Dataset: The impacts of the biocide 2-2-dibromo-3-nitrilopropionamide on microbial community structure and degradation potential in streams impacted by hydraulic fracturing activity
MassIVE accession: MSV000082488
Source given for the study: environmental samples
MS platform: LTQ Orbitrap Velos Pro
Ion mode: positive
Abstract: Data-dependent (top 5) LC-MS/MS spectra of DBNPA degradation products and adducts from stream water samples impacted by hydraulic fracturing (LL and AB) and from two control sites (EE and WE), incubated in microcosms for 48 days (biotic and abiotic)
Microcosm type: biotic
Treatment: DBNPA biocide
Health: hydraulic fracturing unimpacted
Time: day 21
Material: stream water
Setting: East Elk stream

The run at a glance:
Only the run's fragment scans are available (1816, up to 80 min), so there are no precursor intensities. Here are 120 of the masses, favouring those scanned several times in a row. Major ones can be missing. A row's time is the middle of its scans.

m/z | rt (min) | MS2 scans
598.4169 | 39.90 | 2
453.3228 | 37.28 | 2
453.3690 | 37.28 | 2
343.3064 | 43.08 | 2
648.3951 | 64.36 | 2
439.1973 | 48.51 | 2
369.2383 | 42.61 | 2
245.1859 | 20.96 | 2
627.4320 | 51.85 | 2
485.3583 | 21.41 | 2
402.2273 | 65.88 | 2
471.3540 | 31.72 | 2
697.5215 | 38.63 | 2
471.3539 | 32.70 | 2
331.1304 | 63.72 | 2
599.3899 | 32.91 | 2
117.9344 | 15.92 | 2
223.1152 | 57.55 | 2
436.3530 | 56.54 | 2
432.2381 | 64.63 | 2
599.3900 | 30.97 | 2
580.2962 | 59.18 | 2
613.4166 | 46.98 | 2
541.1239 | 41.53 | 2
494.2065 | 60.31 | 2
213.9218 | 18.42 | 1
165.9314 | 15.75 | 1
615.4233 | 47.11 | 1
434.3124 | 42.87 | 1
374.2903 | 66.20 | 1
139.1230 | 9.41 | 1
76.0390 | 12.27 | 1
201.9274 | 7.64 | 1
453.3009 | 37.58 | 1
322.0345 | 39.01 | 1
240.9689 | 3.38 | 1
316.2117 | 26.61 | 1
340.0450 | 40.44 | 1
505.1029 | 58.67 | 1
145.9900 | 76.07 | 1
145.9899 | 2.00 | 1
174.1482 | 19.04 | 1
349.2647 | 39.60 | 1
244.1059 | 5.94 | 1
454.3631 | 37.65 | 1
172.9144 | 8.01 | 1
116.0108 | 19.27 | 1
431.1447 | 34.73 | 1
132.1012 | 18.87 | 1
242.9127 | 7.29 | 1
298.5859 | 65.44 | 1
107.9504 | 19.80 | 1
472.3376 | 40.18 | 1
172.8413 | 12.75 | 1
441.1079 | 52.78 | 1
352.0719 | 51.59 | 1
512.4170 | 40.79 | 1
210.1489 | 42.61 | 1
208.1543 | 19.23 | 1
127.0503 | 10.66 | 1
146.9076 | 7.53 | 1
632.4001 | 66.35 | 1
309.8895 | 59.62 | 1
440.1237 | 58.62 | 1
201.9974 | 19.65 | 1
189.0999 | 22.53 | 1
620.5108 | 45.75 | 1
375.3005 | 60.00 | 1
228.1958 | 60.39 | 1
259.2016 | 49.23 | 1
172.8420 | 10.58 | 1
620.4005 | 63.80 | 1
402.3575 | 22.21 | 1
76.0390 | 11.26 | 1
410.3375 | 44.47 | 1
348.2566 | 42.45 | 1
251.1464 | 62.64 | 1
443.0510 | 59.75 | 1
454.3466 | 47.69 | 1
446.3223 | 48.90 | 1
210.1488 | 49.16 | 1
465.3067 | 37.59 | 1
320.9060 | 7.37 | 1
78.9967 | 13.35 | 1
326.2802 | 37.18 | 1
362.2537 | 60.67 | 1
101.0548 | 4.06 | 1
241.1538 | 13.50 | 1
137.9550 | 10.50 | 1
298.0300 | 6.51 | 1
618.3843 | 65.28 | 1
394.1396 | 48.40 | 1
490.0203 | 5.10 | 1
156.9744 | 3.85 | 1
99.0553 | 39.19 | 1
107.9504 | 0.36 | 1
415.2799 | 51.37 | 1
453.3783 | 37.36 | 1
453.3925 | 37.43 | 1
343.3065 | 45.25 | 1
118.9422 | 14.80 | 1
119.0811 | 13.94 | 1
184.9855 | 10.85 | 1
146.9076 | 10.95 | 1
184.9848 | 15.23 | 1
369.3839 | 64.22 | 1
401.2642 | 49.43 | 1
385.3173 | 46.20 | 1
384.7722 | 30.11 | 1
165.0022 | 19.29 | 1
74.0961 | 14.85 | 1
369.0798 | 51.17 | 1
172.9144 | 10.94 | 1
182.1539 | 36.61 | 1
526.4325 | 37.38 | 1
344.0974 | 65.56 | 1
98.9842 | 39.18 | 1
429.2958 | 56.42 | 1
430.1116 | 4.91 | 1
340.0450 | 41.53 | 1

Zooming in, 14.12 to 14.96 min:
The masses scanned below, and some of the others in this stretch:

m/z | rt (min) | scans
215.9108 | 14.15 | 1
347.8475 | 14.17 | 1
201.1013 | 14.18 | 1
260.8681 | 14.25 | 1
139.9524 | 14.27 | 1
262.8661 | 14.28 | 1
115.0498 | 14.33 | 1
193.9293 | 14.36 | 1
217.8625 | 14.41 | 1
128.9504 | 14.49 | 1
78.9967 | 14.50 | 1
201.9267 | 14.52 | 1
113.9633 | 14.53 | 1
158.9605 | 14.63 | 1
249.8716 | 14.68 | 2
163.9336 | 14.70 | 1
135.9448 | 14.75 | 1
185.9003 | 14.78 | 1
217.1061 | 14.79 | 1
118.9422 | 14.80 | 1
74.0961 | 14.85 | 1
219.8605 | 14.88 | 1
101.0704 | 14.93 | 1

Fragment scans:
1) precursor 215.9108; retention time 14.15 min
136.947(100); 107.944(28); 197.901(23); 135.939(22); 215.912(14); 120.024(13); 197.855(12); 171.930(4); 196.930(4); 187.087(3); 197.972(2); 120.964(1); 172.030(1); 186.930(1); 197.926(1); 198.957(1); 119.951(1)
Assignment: Reads as inorganic or metal-containing ion. (p = 0.80)

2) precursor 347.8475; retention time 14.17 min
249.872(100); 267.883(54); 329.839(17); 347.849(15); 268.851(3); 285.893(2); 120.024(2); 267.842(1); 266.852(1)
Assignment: Reads as inorganic or metal-containing ion. (p = 0.80)

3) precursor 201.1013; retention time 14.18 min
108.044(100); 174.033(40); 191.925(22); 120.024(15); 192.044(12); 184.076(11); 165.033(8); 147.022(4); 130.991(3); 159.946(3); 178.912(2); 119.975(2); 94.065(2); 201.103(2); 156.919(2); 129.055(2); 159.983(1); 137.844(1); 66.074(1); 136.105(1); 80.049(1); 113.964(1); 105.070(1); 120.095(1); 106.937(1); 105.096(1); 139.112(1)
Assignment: Likely formula C12H12N2O ([M+H]+, ion C12H13N2O+). (p = 0.90). Class: Benzene and substituted derivatives.
Candidates for C12H12N2O [M+H]+, with the chance of each:
0.21 4,4`-Oxydianiline, Nc1ccc(Oc2ccc(N)cc2)cc1
0.13 2-(2-aminophenoxy)aniline, Nc1ccccc1Oc1ccccc1N
0.66 not listed
Annotated peaks:
m/z 201.103 C12H13N2O+ precursor
m/z 184.076 C12H10NO+ (loss of NH3)
m/z 108.044 C6H6NO+ (loss of C6H7N)

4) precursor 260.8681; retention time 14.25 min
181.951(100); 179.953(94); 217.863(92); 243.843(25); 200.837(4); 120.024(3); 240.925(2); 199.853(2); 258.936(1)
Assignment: Reads as inorganic or metal-containing ion. (p = 0.80)

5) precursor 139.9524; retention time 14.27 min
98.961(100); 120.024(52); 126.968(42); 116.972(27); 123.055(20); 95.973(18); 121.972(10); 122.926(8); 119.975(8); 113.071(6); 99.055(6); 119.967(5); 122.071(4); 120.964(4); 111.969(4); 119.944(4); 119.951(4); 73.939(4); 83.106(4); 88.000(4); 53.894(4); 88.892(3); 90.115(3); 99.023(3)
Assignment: Unassigned.

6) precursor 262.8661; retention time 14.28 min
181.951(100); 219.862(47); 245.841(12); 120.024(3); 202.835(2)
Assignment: Reads as inorganic or metal-containing ion. (p = 0.80)

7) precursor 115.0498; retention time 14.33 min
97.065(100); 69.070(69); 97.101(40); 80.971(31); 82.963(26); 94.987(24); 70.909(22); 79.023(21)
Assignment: Likely formula C4H6N2O2 ([M+H]+, ion C4H7N2O2+). Much of the strong signal is not assigned to this ion.

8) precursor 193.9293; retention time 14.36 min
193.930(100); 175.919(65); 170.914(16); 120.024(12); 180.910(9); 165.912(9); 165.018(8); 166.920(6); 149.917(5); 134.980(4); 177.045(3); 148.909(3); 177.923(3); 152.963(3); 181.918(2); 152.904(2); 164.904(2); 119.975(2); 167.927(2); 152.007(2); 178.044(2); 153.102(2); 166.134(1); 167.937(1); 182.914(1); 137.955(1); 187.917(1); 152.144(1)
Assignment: Reads as inorganic or metal-containing ion. (p = 0.80)

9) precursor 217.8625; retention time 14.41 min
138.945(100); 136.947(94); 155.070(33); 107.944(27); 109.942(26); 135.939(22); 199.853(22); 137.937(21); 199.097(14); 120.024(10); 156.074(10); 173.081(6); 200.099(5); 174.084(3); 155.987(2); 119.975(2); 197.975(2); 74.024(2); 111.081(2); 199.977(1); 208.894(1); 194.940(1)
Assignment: Reads as inorganic or metal-containing ion. (p = 0.80)

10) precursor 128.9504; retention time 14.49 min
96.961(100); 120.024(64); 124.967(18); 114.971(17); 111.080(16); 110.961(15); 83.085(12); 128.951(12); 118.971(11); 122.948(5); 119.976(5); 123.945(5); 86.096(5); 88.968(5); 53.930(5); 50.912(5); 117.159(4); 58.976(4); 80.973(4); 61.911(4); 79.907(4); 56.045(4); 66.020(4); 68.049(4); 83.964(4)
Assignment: Reads as inorganic or metal-containing ion. (p = 0.80)

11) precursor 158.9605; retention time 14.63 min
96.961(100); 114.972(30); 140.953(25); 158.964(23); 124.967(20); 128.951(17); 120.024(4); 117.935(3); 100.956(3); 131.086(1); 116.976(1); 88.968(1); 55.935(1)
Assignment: Reads as inorganic or metal-containing ion. (p = 0.80)

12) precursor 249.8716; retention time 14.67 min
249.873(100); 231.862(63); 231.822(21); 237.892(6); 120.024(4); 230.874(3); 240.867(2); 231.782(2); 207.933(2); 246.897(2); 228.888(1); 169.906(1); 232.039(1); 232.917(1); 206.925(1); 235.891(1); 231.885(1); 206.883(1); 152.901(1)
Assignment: Reads as inorganic or metal-containing ion. (p = 0.80)

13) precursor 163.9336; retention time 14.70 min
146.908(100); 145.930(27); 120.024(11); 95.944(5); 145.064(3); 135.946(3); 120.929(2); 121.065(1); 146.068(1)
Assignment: Ion formula probably C3H3BrNO2+. (p = 0.75).
Annotated peaks:
m/z 146.908 C3BrO2+ (loss of NH3)

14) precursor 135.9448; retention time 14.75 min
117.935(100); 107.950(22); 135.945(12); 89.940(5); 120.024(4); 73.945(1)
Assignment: Reads as inorganic or metal-containing ion. (p = 0.80)

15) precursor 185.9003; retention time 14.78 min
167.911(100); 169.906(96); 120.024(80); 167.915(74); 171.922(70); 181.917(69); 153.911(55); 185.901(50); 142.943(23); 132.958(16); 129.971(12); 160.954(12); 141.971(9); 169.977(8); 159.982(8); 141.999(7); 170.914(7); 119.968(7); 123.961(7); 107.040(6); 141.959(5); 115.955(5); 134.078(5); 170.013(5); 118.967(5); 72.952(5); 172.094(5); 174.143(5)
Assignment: Reads as inorganic or metal-containing ion. (p = 0.80)

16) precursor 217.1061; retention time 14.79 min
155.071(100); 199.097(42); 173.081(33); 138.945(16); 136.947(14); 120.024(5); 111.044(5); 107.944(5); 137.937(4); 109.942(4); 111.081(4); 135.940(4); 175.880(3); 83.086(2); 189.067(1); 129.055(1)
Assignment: Ion formula probably C10H17O5+. The call may need more than this one scan. (p = 0.69).
Candidates, with the chance of each:
0.09 bis(2-hydroxyethyl) hexanedioate, O=C(CCCCC(=O)OCCO)OCCO as [M+H-H2O]+
0.09 Lactone G (AA-DEG), O=C1CCCCC(=O)OCCOCCO1 as [M+H]+
0.06 6-[2-(2-hydroxyethoxy)ethoxy]-6-oxohexanoic acid, O=C(O)CCCCC(=O)OCCOCCO as [M+H-H2O]+
0.76 not listed
Annotated peaks:
m/z 199.097 C10H15O4+ (loss of H2O)
m/z 173.081 C8H13O4+ (loss of C2H4O)
m/z 155.071 C8H11O3+ (loss of C2H6O2)
m/z 111.081 C7H11O+
m/z 111.044 C6H7O2+

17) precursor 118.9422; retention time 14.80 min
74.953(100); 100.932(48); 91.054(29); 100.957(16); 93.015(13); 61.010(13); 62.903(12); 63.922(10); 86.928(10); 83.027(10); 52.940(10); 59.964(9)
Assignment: Reads as inorganic or metal-containing ion. (p = 0.80)

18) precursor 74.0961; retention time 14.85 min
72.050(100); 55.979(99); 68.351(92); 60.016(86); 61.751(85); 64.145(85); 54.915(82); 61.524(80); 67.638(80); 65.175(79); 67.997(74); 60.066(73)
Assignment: Ion formula probably C4H12N+. Much of the strong signal is not assigned to this ion.

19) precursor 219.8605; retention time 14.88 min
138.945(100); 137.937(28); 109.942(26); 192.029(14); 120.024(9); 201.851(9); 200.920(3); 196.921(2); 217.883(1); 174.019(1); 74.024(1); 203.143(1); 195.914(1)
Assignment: Reads as inorganic or metal-containing ion. (p = 0.80)

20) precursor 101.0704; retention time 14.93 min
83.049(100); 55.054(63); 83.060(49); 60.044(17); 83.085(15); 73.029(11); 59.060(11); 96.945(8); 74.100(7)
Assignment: Ion formula probably C4H9N2O+.

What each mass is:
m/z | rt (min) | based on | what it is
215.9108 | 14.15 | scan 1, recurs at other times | probably an inorganic or metal-containing ion (perhaps background, or a peak's tail)
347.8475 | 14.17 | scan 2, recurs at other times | probably an inorganic or metal-containing ion (perhaps background, or a peak's tail)
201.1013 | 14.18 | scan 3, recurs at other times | probably C12H12N2O [M+H]+ (perhaps background, or a peak's tail)
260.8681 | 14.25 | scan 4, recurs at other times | probably an inorganic or metal-containing ion (perhaps background, or a peak's tail)
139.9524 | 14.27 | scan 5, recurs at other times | unknown (perhaps background, or a peak's tail)
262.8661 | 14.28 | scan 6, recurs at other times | probably an inorganic or metal-containing ion (perhaps background, or a peak's tail)
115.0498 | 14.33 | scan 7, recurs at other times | probably C4H6N2O2 [M+H]+ (the spectrum may be mixed) (perhaps background, or a peak's tail)
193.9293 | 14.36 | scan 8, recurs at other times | probably an inorganic or metal-containing ion (perhaps background, or a peak's tail)
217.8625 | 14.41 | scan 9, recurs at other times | probably an inorganic or metal-containing ion (perhaps background, or a peak's tail)
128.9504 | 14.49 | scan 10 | probably an inorganic or metal-containing ion
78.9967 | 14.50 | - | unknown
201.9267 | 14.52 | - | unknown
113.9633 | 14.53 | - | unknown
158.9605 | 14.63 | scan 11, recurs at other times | probably an inorganic or metal-containing ion (perhaps background, or a peak's tail)
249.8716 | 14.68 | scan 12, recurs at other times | probably an inorganic or metal-containing ion (perhaps background, or a peak's tail)
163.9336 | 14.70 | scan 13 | tentatively C3H3BrNO2+
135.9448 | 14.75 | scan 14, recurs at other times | probably an inorganic or metal-containing ion (perhaps background, or a peak's tail)
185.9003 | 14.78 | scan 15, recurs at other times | probably an inorganic or metal-containing ion (perhaps background, or a peak's tail)
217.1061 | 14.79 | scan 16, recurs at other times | tentatively C10H17O5+ (perhaps background, or a peak's tail)
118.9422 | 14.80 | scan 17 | probably an inorganic or metal-containing ion
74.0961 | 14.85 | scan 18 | tentatively C4H12N+ (the spectrum may be mixed)
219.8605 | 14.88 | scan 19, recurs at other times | probably an inorganic or metal-containing ion (perhaps background, or a peak's tail)
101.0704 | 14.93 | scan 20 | tentatively C4H9N2O+